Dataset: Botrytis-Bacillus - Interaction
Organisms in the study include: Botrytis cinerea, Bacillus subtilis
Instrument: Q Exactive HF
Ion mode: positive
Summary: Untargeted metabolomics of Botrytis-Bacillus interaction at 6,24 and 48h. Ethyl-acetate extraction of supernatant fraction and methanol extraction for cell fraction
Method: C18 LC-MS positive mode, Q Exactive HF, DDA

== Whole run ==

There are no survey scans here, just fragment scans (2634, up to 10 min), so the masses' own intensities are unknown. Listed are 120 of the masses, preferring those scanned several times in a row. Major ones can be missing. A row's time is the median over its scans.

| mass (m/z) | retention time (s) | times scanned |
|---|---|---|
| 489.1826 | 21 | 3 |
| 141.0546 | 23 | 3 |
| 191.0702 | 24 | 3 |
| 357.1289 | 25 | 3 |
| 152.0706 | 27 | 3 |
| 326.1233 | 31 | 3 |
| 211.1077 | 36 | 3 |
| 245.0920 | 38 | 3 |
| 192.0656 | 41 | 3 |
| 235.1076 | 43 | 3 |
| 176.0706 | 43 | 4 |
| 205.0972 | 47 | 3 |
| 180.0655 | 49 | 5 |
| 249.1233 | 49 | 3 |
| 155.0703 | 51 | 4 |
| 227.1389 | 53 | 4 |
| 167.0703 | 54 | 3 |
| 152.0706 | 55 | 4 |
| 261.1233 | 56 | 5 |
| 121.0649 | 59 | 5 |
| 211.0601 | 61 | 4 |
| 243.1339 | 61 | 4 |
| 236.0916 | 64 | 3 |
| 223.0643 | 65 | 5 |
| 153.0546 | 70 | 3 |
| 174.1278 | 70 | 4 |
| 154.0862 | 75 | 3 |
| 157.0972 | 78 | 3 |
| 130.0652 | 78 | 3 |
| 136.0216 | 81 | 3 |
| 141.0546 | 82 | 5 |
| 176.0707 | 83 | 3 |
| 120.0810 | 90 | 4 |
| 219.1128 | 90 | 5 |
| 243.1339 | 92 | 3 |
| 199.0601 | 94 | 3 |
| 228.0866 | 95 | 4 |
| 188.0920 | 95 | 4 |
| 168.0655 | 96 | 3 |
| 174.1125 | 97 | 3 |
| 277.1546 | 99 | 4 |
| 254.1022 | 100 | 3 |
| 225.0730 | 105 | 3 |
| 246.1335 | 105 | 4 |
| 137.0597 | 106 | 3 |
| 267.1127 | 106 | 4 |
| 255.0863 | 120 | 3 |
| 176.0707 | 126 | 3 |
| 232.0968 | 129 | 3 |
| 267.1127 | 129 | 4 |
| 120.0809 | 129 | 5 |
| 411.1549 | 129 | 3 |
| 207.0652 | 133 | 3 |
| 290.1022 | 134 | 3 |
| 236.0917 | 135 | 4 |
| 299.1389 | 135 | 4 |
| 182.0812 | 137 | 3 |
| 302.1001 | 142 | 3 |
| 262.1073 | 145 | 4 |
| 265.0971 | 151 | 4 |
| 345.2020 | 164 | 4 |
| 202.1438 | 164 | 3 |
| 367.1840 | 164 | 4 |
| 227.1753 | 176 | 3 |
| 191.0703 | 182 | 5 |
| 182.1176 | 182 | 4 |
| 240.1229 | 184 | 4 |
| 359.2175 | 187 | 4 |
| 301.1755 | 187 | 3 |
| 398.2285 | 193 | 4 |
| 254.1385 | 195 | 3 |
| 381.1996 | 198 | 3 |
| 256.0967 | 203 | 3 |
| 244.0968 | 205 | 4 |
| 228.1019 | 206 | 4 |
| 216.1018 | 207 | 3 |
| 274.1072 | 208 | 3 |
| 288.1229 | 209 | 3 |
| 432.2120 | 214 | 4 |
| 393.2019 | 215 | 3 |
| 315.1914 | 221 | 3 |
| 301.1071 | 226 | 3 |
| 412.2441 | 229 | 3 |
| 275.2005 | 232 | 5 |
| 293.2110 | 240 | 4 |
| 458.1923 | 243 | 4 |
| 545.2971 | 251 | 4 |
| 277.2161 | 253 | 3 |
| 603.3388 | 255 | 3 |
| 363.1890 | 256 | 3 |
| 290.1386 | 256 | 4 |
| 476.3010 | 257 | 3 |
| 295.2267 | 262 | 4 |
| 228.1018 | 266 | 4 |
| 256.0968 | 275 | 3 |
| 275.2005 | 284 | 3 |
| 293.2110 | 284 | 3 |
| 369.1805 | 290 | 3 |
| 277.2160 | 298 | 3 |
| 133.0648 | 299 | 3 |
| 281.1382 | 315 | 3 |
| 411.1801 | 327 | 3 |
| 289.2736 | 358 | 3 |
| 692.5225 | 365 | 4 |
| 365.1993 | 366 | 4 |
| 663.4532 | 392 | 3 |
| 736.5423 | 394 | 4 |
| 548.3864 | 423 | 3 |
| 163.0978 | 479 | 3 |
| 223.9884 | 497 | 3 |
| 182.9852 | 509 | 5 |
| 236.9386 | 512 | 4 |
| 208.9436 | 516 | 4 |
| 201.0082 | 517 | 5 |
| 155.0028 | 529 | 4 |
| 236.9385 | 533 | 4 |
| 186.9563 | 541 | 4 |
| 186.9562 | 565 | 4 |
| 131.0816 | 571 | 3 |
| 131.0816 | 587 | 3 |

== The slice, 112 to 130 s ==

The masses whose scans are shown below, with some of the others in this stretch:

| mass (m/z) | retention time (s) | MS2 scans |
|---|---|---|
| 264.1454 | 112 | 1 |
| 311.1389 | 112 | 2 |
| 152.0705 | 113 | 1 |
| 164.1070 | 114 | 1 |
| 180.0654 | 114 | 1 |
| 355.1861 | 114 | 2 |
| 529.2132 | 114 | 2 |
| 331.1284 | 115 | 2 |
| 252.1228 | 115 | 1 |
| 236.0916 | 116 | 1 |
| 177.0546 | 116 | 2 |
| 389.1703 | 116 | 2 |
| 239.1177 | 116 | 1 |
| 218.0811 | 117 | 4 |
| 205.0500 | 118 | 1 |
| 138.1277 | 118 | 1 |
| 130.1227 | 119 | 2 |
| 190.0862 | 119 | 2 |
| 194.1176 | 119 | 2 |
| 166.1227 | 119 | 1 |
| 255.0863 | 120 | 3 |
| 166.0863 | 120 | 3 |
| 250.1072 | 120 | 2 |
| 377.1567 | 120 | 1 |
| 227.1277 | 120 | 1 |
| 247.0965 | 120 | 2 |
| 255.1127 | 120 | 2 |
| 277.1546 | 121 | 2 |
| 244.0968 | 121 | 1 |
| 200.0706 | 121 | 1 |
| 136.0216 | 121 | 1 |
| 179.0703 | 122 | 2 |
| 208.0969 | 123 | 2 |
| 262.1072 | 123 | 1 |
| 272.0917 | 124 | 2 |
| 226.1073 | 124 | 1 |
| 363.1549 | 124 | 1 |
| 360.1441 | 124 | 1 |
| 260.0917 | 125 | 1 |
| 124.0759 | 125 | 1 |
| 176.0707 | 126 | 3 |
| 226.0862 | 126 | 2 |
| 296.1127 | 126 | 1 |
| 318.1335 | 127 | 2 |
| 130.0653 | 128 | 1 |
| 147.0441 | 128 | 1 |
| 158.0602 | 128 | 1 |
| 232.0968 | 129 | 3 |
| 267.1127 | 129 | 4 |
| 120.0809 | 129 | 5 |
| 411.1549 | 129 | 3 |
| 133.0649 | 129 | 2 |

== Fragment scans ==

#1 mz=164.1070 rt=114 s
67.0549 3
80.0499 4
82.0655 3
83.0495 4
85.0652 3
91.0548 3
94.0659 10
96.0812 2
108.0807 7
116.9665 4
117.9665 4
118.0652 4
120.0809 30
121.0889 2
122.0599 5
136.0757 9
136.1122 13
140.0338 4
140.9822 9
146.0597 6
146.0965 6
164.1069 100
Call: Ion formula C10H14NO+; adduct and structure open. Confidence 1.00.
Assigned peaks:
  164.1069 C10H14NO+ precursor
  146.0965 C10H12N+ loss of H2O
  136.1122 C9H14N+ loss of CO
  136.0757 C8H10NO+ loss of C2H4
  122.0599 C7H8NO+ loss of C3H6
  120.0809 C8H10N+ loss of C2H4O
  118.0652 C8H8N+ loss of C2H6O
  108.0807 C7H10N+ loss of C3H4O
  96.0812 C6H10N+ loss of C4H4O
  94.0659 C6H8N+ loss of C4H6O
  91.0548 C7H7+ loss of C3H7NO
  85.0652 C5H9O+ loss of C5H5N
  83.0495 C5H7O+ loss of C5H7N
  82.0655 C5H8N+ loss of C5H6O
  80.0499 C5H6N+ loss of C5H8O
  67.0549 C5H7+ loss of C5H7NO

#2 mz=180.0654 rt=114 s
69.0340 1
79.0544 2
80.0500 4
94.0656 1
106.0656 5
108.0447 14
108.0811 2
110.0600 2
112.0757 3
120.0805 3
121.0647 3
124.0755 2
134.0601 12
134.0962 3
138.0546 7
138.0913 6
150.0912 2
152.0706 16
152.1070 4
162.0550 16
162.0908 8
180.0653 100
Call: Ion formula C9H10NO3+; adduct and structure open. Confidence 0.99.
Assigned peaks:
  180.0653 C9H10NO3+ precursor
  162.0550 C9H8NO2+ loss of H2O
  152.0706 C8H10NO2+ loss of CO
  138.0546 C7H8NO2+ loss of C2H2O
  134.0601 C8H8NO+ loss of CH2O2
  124.0755 C7H10NO+ loss of C2O2
  121.0647 C8H9O+ loss of CHNO2
  110.0600 C6H8NO+ loss of C3H2O2
  108.0811 C7H10N+ loss of C2O3
  108.0447 C6H6NO+ loss of C3H4O2
  106.0656 C7H8N+ loss of C2H2O3
  94.0656 C6H8N+ loss of C3H2O3
  80.0500 C5H6N+ loss of C4H4O3
  79.0544 C6H7+ loss of C3H3NO3
  69.0340 C4H5O+ loss of C5H5NO2

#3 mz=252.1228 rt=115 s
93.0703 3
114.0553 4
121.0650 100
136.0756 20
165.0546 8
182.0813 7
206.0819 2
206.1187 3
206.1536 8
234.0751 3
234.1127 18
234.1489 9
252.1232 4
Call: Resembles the [M+H]+ spectrum of 3-hydroxypentanoyl tyramine (CCC(O)CC(=O)NCCc1ccc(O)cc1, m/z 238.1438); the precursor differs by +O -H2. So [M+H]+ of C13H17NO4. The formula is firmer than the structure.
Assigned peaks:
  252.1232 C13H18NO4+ precursor
  234.1127 C13H16NO3+ loss of H2O
  121.0650 C8H9O+ loss of C5H9NO3
  114.0553 C5H8NO2+ loss of C8H10O2
  93.0703 C7H9+ loss of C6H9NO4

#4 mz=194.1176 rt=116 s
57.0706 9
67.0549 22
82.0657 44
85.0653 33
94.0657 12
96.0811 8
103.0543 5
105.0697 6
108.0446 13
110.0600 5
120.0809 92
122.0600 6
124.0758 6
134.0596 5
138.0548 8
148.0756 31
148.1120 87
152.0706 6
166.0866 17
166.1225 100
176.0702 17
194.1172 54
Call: Ion formula C11H16NO2+; adduct and structure open. Confidence 0.99.
Assigned peaks:
  194.1172 C11H16NO2+ precursor
  166.1225 C10H16NO+ loss of CO
  166.0866 C9H12NO2+ loss of C2H4
  152.0706 C8H10NO2+ loss of C3H6
  148.1120 C10H14N+ loss of CH2O2
  148.0756 C9H10NO+ loss of C2H6O
  138.0548 C7H8NO2+ loss of C4H8
  134.0596 C8H8NO+ loss of C3H8O
  124.0758 C7H10NO+ loss of C4H6O
  122.0600 C7H8NO+ loss of C4H8O
  120.0809 C8H10N+ loss of C3H6O2
  110.0600 C6H8NO+ loss of C5H8O
  108.0446 C6H6NO+ loss of C5H10O
  105.0697 C8H9+ loss of C3H7NO2
  103.0543 C8H7+ loss of C3H9NO2
  96.0811 C6H10N+ loss of C5H6O2
  94.0657 C6H8N+ loss of C5H8O2
  85.0653 C5H9O+ loss of C6H7NO
  82.0657 C5H8N+ loss of C6H8O2
  67.0549 C5H7+ loss of C6H9NO2
  57.0706 C4H9+ loss of C7H7NO2

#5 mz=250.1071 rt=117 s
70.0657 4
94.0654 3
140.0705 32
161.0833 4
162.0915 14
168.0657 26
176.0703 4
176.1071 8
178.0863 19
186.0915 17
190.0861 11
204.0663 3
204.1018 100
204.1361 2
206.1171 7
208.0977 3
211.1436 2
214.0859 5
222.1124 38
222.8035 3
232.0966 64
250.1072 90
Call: Ion formula C13H16NO4+; adduct and structure open. Confidence 1.00.
Assigned peaks:
  250.1072 C13H16NO4+ precursor
  232.0966 C13H14NO3+ loss of H2O
  222.1124 C12H16NO3+ loss of CO
  214.0859 C13H12NO2+ loss of 2 H2O
  206.1171 C12H16NO2+ loss of CO2
  204.1018 C12H14NO2+ loss of CH2O2
  190.0861 C11H12NO2+ loss of C2H4O2
  186.0915 C12H12NO+ loss of CH2O2 + H2O
  178.0863 C10H12NO2+ loss of C3H4O2
  176.1071 C11H14NO+ loss of C2H2O3
  168.0657 C8H10NO3+ loss of C5H6O
  162.0915 C10H12NO+ loss of C3H4O3
  140.0705 C7H10NO2+ loss of C6H6O2
  70.0657 C4H8N+ loss of C9H8O4

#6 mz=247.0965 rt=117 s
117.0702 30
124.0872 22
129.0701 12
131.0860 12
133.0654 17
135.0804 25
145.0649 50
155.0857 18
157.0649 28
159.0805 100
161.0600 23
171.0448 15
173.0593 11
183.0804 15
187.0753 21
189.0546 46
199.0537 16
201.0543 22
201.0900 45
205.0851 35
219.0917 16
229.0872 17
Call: Formula only (level 4): C14H14O4, [M+H]+.
Assigned peaks:
  229.0872 C14H13O3+ loss of H2O
  201.0543 C12H9O3+ loss of C2H6O
  189.0546 C11H9O3+ loss of C3H6O
  187.0753 C12H11O2+ loss of C2H4O2
  183.0804 C13H11O+ loss of CH2O2 + H2O
  173.0593 C11H9O2+ loss of C3H6O2
  171.0448 C11H7O2+ loss of C3H8O2
  161.0600 C10H9O2+ loss of C4H6O2
  159.0805 C11H11O+ loss of C3H4O3
  157.0649 C11H9O+ loss of C3H6O3
  155.0857 C12H11+ loss of C2H4O4
  145.0649 C10H9O+ loss of C4H6O3
  135.0804 C9H11O+ loss of C5H4O3
  133.0654 C9H9O+ loss of C5H6O3
  131.0860 C10H11+ loss of C4H4O4
  129.0701 C10H9+ loss of C4H6O4
  117.0702 C9H9+ loss of C5H6O4

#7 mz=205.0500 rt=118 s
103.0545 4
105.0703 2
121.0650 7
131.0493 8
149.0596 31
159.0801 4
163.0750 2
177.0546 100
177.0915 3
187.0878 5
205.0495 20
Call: Ion formula C11H9O4+; adduct and structure open. Confidence 1.00.
Chance of each structure for C11H8O4 [M+H]+:
  6-hydroxy-4-methyl-2-oxochromene-8-carbaldehyde, Cc1cc(=O)oc2c(C=O)cc(O)cc12 0.11
  something else 0.89
Assigned peaks:
  205.0495 C11H9O4+ precursor
  177.0546 C10H9O3+ loss of CO
  149.0596 C9H9O2+ loss of C2O2
  131.0493 C9H7O+ loss of C2H2O3
  121.0650 C8H9O+ loss of C3O3

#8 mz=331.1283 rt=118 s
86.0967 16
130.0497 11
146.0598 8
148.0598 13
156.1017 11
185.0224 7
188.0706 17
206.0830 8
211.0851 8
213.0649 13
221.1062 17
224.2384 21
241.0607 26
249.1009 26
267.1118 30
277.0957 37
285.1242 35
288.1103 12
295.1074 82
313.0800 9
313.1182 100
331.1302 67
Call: C17H19N2O5+; most likely C17H18N2O5 as [M+H]+. No structure assigned. Confidence 0.91.
Assigned peaks:
  331.1302 C17H19N2O5+ precursor
  313.1182 C17H17N2O4+ loss of H2O
  288.1103 C15H16N2O4+•
  285.1242 C16H17N2O3+ loss of CH2O2
  277.0957 C14H15NO5+•
  267.1118 C13H17NO5+•
  249.1009 C13H15NO4+•
  241.0607 C13H9N2O3+ loss of C4H10O2
  221.1062 C12H15NO3+•
  188.0706 C11H10NO2+ loss of C6H9NO3
  156.1017 C8H14NO2+ loss of C9H5NO3
  146.0598 C9H8NO+ loss of C8H11NO4
  130.0497 C5H8NO3+
  86.0967 C5H12N+

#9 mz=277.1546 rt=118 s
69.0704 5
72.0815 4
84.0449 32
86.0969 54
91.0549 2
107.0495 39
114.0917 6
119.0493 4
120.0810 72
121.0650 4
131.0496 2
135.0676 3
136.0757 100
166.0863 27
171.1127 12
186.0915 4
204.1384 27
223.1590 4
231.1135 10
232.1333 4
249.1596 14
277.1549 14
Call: Ion formula C15H21N2O3+; adduct and structure open. Confidence 1.00.
Chance of each structure:
  Cyclo(Tyr-Leu), CC(C)CC1NC(=O)C(Cc2ccc(O)cc2)NC1=O as [M+H]+ 0.22
  CCC(C)C1NC(=O)C(Cc2ccc(O)cc2)NC1=O as [M+H]+ 0.21
  H-Leu-Tyr-OH, CC(C)CC(N)C(=O)NC(Cc1ccc(O)cc1)C(=O)O as [M+H-H2O]+ 0.03
  something else 0.54
Assigned peaks:
  277.1549 C15H21N2O3+ precursor
  249.1596 C14H21N2O2+ loss of CO
  232.1333 C14H18NO2+ loss of CH3NO
  231.1135 C13H15N2O2+ loss of C2H6O
  204.1384 C13H18NO+ loss of C2H3NO2
  171.1127 C8H15N2O2+ loss of C7H6O
  166.0863 C9H12NO2+ loss of C6H9NO
  136.0757 C8H10NO+ loss of C7H11NO2
  121.0650 C8H9O+ loss of C7H12N2O2
  120.0810 C8H10N+ loss of C7H11NO3
  114.0917 C6H12NO+ loss of C9H9NO2
  107.0495 C7H7O+ loss of C8H14N2O2
  86.0969 C5H12N+ loss of C10H9NO3
  84.0449 C4H6NO+ loss of C11H15NO2
  72.0815 C4H10N+
  69.0704 C5H9+

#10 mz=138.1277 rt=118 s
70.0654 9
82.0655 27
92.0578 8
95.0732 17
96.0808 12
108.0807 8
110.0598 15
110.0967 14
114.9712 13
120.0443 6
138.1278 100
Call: C9H16N+; most likely C9H15N as [M+H]+. No structure assigned. Confidence 0.99.
Chance of each structure for C9H15N [M+H]+:
  Triallylamine, C=CCN(CC=C)CC=C 0.31
  1-methyl-2,3,4,4a,5,6-hexahydrocyclopenta[b]pyridine, CN1CCCC2CCC=C21 0.08
  something else 0.61
Assigned peaks:
  138.1278 C9H16N+ precursor
  110.0967 C7H12N+ loss of C2H4
  108.0807 C7H10N+ loss of C2H6
  96.0808 C6H10N+ loss of C3H6
  82.0655 C5H8N+ loss of C4H8
  70.0654 C4H8N+ loss of C5H8

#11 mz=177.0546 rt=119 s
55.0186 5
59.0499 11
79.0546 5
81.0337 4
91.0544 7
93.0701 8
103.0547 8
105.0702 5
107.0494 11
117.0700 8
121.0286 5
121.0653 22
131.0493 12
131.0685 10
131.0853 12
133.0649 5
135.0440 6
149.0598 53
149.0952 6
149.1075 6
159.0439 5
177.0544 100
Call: Ion formula C10H9O3+; adduct and structure open. Confidence 1.00.
Assigned peaks:
  177.0544 C10H9O3+ precursor
  159.0439 C10H7O2+ loss of H2O
  149.0598 C9H9O2+ loss of CO
  135.0440 C8H7O2+ loss of C2H2O
  133.0649 C9H9O+ loss of CO2
  131.0493 C9H7O+ loss of CH2O2
  121.0653 C8H9O+ loss of C2O2
  121.0286 C7H5O2+ loss of C3H4O
  107.0494 C7H7O+ loss of C3H2O2
  105.0702 C8H9+ loss of C2O3
  103.0547 C8H7+ loss of C2H2O3
  93.0701 C7H9+ loss of C3O3
  91.0544 C7H7+ loss of C3H2O3
  81.0337 C5H5O+ loss of C5H4O2
  79.0546 C6H7+ loss of C4H2O3
  55.0186 C3H3O+ loss of C7H6O2

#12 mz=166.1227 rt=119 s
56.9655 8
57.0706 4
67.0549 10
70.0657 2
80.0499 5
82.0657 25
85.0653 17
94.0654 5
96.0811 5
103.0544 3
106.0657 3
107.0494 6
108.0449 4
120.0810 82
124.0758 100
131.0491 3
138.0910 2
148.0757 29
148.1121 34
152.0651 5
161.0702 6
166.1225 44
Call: Ion formula C10H16NO+; adduct and structure open. Confidence 1.00.
Assigned peaks:
  166.1225 C10H16NO+ precursor
  148.1121 C10H14N+ loss of H2O
  124.0758 C7H10NO+ loss of C3H6
  120.0810 C8H10N+ loss of C2H6O
  108.0449 C6H6NO+ loss of C4H10
  107.0494 C7H7O+ loss of C3H9N
  96.0811 C6H10N+ loss of C4H6O
  94.0654 C6H8N+ loss of C4H8O
  85.0653 C5H9O+ loss of C5H7N
  82.0657 C5H8N+ loss of C5H8O
  80.0499 C5H6N+ loss of C5H10O
  67.0549 C5H7+ loss of C5H9NO
  57.0706 C4H9+ loss of C6H7NO

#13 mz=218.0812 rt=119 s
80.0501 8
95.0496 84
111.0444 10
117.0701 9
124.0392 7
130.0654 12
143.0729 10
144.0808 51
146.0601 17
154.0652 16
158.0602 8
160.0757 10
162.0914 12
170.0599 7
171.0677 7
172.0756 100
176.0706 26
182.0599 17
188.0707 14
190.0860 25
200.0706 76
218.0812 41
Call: Ion formula C12H12NO3+; adduct and structure open. Confidence 0.99.
Assigned peaks:
  218.0812 C12H12NO3+ precursor
  200.0706 C12H10NO2+ loss of H2O
  190.0860 C11H12NO2+ loss of CO
  188.0707 C11H10NO2+ loss of CH2O
  182.0599 C12H8NO+ loss of 2 H2O
  176.0706 C10H10NO2+ loss of C2H2O
  172.0756 C11H10NO+ loss of CH2O2
  170.0599 C11H8NO+ loss of CH4O2
  162.0914 C10H12NO+ loss of C2O2
  160.0757 C10H10NO+ loss of C2H2O2
  158.0602 C10H8NO+ loss of C2H4O2
  154.0652 C11H8N+ loss of CH2O2 + H2O
  146.0601 C9H8NO+ loss of C3H4O2
  144.0808 C10H10N+ loss of C2H2O3
  143.0729 C10H9N+•
  130.0654 C9H8N+ loss of C3H4O3
  124.0392 C6H6NO2+ loss of C6H6O
  117.0701 C9H9+ loss of C3H3NO3
  111.0444 C6H7O2+ loss of C6H5NO
  95.0496 C6H7O+ loss of C6H5NO2
  80.0501 C5H6N+ loss of C7H6O3

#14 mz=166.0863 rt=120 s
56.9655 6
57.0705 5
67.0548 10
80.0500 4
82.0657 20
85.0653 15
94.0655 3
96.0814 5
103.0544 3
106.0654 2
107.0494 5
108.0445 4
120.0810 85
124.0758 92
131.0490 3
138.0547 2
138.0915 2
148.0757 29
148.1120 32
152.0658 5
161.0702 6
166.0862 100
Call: Ion formula C9H12NO2+; adduct and structure open. Confidence 1.00.
Assigned peaks:
  166.0862 C9H12NO2+ precursor
  148.0757 C9H10NO+ loss of H2O
  124.0758 C7H10NO+ loss of C2H2O
  120.0810 C8H10N+ loss of CH2O2
  108.0445 C6H6NO+ loss of C3H6O
  107.0494 C7H7O+ loss of C2H5NO
  96.0814 C6H10N+ loss of C3H2O2
  85.0653 C5H9O+ loss of C4H3NO
  82.0657 C5H8N+ loss of C4H4O2
  67.0548 C5H7+ loss of C4H5NO2
  57.0705 C4H9+ loss of C5H3NO2

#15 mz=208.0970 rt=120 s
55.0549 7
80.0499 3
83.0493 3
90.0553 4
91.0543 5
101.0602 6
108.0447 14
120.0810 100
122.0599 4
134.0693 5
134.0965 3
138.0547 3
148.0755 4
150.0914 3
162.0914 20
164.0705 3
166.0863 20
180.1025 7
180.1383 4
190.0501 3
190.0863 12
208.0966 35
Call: Ion formula C11H14NO3+; adduct and structure open. Confidence 1.00. Likely class: Carboxylic acids and derivatives.
Assigned peaks:
  208.0966 C11H14NO3+ precursor
  190.0863 C11H12NO2+ loss of H2O
  180.1025 C10H14NO2+ loss of CO
  166.0863 C9H12NO2+ loss of C2H2O
  162.0914 C10H12NO+ loss of CH2O2
  148.0755 C9H10NO+ loss of C2H4O2
  120.0810 C8H10N+ loss of C3H4O3
  108.0447 C6H6NO+ loss of C5H8O2
  101.0602 C5H9O2+ loss of C6H5NO
  91.0543 C7H7+ loss of C4H7NO3
  55.0549 C4H7+ loss of C7H7NO3

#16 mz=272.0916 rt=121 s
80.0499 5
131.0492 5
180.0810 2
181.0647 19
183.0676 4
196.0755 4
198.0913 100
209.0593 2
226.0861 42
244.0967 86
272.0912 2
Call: Ion formula C15H14NO4+; adduct and structure open. Confidence 0.99.
Chance of each structure for C15H13NO4 [M+H]+:
  O=Cc1ccc2n1C(Cc1ccc(O)cc1)C(=O)OC2 0.10
  something else 0.90
Assigned peaks:
  272.0912 C15H14NO4+ precursor
  244.0967 C14H14NO3+ loss of CO
  226.0861 C14H12NO2+ loss of CH2O2
  198.0913 C13H12NO+ loss of C2H2O3
  196.0755 C13H10NO+ loss of C2H4O3
  181.0647 C13H9O+ loss of C2H5NO3
  131.0492 C9H7O+ loss of C6H7NO3
  80.0499 C5H6N+ loss of C10H8O4

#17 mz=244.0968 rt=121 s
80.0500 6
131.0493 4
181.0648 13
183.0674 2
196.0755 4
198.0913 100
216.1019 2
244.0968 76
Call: Ion formula C14H14NO3+; adduct and structure open. Confidence 1.00.
Assigned peaks:
  244.0968 C14H14NO3+ precursor
  198.0913 C13H12NO+ loss of CH2O2
  196.0755 C13H10NO+ loss of CH4O2
  181.0648 C13H9O+ loss of CH5NO2
  80.0500 C5H6N+ loss of C9H8O3

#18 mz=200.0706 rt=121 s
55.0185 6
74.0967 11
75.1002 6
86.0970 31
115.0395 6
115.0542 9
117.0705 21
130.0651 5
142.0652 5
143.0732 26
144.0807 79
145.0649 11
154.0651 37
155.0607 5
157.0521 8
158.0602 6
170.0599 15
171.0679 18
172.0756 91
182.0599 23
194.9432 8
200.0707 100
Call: Ion formula C12H10NO2+; adduct and structure open. Confidence 1.00.
Assigned peaks:
  200.0707 C12H10NO2+ precursor
  182.0599 C12H8NO+ loss of H2O
  172.0756 C11H10NO+ loss of CO
  171.0679 C11H9NO+•
  170.0599 C11H8NO+ loss of CH2O
  158.0602 C10H8NO+ loss of C2H2O
  154.0651 C11H8N+ loss of CH2O2
  145.0649 C10H9O+ loss of C2HNO
  144.0807 C10H10N+ loss of C2O2
  143.0732 C10H9N+•
  142.0652 C10H8N+ loss of C2H2O2
  130.0651 C9H8N+ loss of C3H2O2
  117.0705 C9H9+ loss of C3HNO2
  115.0542 C9H7+ loss of C3H3NO2
  55.0185 C3H3O+ loss of C9H7NO

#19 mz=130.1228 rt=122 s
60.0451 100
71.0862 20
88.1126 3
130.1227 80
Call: C7H16NO+; most likely C7H15NO as [M+H]+. No structure assigned. Confidence 0.97.
Chance of each structure for C7H15NO [M+H]+:
  N-pentylacetamide, CCCCCNC(C)=O 0.07
  N-(3-Methylbutyl)acetamide, CC(=O)NCCC(C)C 0.04
  something else 0.89
Assigned peaks:
  130.1227 C7H16NO+ precursor
  71.0862 C5H11+ loss of C2H5NO
  60.0451 C2H6NO+ loss of C5H10

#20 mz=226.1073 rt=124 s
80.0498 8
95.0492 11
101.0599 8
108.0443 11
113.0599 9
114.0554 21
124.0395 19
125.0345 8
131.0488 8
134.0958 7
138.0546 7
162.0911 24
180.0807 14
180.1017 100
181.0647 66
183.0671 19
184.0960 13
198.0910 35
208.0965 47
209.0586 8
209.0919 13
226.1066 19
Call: C11H16NO4+; most likely C11H15NO4 as [M+H]+. No structure assigned. Confidence 0.81.
Assigned peaks:
  226.1066 C11H16NO4+ precursor
  208.0965 C11H14NO3+ loss of H2O
  180.1017 C10H14NO2+ loss of CH2O2
  162.0911 C10H12NO+ loss of CH2O2 + H2O
  138.0546 C7H8NO2+ loss of C4H8O2
  134.0958 C9H12N+ loss of C2H4O4
  131.0488 C9H7O+
  124.0395 C6H6NO2+ loss of C5H10O2
  114.0554 C5H8NO2+ loss of C6H8O2
  113.0599 C6H9O2+ loss of C5H7NO2
  108.0443 C6H6NO+ loss of C5H10O3
  101.0599 C5H9O2+ loss of C6H7NO2
  95.0492 C6H7O+ loss of C5H9NO3
  80.0498 C5H6N+ loss of C6H10O4

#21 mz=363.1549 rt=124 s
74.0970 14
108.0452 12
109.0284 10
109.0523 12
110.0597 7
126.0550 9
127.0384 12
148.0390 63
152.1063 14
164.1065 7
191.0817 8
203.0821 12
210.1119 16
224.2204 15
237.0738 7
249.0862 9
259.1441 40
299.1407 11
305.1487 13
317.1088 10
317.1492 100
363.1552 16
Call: Ion formula probably C18H23N2O6+. Confidence 0.69.
Assigned peaks:
  363.1552 C18H23N2O6+ precursor
  299.1407 C17H19N2O3+ loss of CH2O2 + H2O
  259.1441 C15H19N2O2+ loss of C3H4O4
  203.0821 C11H11N2O2+ loss of C7H12O4
  191.0817 C10H11N2O2+ loss of C8H12O4
  164.1065 C10H14NO+ loss of C8H9NO5
  148.0390 C8H6NO2+
  127.0384 C6H7O3+
  126.0550 C6H8NO2+
  110.0597 C6H8NO+
  109.0523 C6H7NO+•
  109.0284 C6H5O2+
  108.0452 C6H6NO+
  74.0970 C4H12N+

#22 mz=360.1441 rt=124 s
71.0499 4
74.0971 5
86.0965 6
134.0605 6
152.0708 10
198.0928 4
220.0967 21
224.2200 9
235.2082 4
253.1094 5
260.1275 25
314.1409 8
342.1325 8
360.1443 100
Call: Ion formula C19H22NO6+; adduct and structure open.

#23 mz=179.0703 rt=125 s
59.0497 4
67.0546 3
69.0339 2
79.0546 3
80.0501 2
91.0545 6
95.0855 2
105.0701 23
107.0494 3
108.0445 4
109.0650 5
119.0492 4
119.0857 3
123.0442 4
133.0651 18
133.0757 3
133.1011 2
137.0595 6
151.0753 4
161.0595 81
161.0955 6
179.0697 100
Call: C10H11O3+; most likely C10H10O3 as [M+H]+. No structure assigned. Confidence 0.91.
Assigned peaks:
  179.0697 C10H11O3+ precursor
  161.0595 C10H9O2+ loss of H2O
  151.0753 C9H11O2+ loss of CO
  137.0595 C8H9O2+ loss of C2H2O
  133.0651 C9H9O+ loss of CH2O2
  123.0442 C7H7O2+ loss of C3H4O
  119.0492 C8H7O+ loss of C2H4O2
  109.0650 C7H9O+ loss of C3H2O2
  105.0701 C8H9+ loss of C2H2O3
  91.0545 C7H7+ loss of C3H4O3
  79.0546 C6H7+ loss of C4H4O3
  67.0546 C5H7+ loss of C5H4O3
  59.0497 C3H7O+ loss of C7H4O2

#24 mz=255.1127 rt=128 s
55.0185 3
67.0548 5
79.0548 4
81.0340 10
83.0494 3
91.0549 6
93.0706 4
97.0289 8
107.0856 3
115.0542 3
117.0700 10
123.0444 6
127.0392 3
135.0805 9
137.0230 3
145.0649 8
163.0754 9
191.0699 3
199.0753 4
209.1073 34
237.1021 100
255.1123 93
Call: C15H15N2O2+; most likely C15H14N2O2 as [M+H]+. No structure assigned. Confidence 0.85.
Chance of each structure for C15H14N2O2 [M+H]+:
  Oxopropaline G, Cc1cnc(C(=O)CCO)c2[nH]c3ccccc3c12 0.09
  O=C(O)CCCc1nccc2c1[nH]c1ccccc12 (in silico) 0.06
  3-benzo[g]quinoxalin-3-ylpropane-1,2-diol, OCC(O)Cc1cnc2cc3ccccc3cc2n1 0.04
  Cc1cc(CO)[nH]c1C=C1C(=O)Nc2ccccc21 0.03
  CC(O)c1cccc2nc3c(CO)cccc3nc12 (in silico) 0.03
  something else 0.75
Assigned peaks:
  255.1123 C15H15N2O2+ precursor
  237.1021 C15H13N2O+ loss of H2O
  209.1073 C14H13N2+ loss of CH2O2
  163.0754 C10H11O2+ loss of C5H4N2
  145.0649 C10H9O+ loss of C5H6N2O
  135.0805 C9H11O+ loss of C6H4N2O
  123.0444 C7H7O2+ loss of C8H8N2
  117.0700 C9H9+ loss of C6H6N2O2
  97.0289 C5H5O2+ loss of C10H10N2
  91.0549 C7H7+ loss of C8H8N2O2
  81.0340 C5H5O+ loss of C10H10N2O
  79.0548 C6H7+ loss of C9H8N2O2
  67.0548 C5H7+ loss of C10H8N2O2

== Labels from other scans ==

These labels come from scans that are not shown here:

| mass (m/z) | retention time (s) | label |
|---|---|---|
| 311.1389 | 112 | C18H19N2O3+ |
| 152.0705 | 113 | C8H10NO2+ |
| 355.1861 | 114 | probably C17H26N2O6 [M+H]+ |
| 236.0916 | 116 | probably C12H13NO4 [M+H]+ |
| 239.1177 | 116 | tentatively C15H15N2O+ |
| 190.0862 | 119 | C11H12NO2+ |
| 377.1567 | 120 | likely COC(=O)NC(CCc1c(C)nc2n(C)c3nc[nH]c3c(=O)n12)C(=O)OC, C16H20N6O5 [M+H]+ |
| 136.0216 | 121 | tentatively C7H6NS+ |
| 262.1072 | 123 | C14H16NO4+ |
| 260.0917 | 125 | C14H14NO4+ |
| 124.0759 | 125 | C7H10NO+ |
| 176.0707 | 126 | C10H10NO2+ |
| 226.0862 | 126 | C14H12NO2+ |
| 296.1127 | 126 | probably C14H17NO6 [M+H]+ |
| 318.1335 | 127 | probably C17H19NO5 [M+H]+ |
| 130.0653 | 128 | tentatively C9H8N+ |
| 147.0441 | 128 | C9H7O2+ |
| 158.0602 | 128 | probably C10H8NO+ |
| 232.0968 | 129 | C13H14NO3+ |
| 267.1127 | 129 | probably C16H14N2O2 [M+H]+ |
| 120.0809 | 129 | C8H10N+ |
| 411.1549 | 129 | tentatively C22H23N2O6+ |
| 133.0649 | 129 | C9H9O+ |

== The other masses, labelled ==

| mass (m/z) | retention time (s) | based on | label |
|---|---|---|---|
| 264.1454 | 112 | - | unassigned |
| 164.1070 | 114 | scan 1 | C10H14NO+ |
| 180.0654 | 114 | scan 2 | C9H10NO3+ |
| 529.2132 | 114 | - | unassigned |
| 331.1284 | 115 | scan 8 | probably C17H18N2O5 [M+H]+ |
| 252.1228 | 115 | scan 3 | probably C13H17NO4 [M+H]+ |
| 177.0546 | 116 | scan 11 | C10H9O3+ |
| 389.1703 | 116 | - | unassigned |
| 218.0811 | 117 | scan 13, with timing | probably [M+H-H2O]+ of the molecule that gives 236.0916 (C12H13NO4) |
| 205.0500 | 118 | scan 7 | C11H9O4+ |
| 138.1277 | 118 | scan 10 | probably C9H15N [M+H]+ |
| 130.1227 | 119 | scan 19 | probably C7H15NO [M+H]+ |
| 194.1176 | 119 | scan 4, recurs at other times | C11H16NO2+ (perhaps background, or a peak's tail) |
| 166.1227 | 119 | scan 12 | C10H16NO+ |
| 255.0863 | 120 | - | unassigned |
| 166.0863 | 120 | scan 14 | C9H12NO2+ |
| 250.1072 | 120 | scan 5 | C13H16NO4+ |
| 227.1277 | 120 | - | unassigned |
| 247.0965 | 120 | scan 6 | probably C14H14O4 [M+H]+ |
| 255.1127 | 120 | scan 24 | probably C15H14N2O2 [M+H]+ |
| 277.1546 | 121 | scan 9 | C15H21N2O3+ |
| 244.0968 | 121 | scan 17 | C14H14NO3+ |
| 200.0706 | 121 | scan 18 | C12H10NO2+ |
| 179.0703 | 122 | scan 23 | probably C10H10O3 [M+H]+ |
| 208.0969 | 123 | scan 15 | C11H14NO3+ |
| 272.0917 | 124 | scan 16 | C15H14NO4+ |
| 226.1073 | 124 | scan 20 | probably C11H15NO4 [M+H]+ |
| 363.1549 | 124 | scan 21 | tentatively C18H23N2O6+ |
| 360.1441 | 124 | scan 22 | probably C19H22NO6+ |

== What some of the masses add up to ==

- At 116 s, 2 masses probably come from one molecule, C12H13NO4: 236.0916 [M+H]+ and 218.0811 [M+H-H2O]+.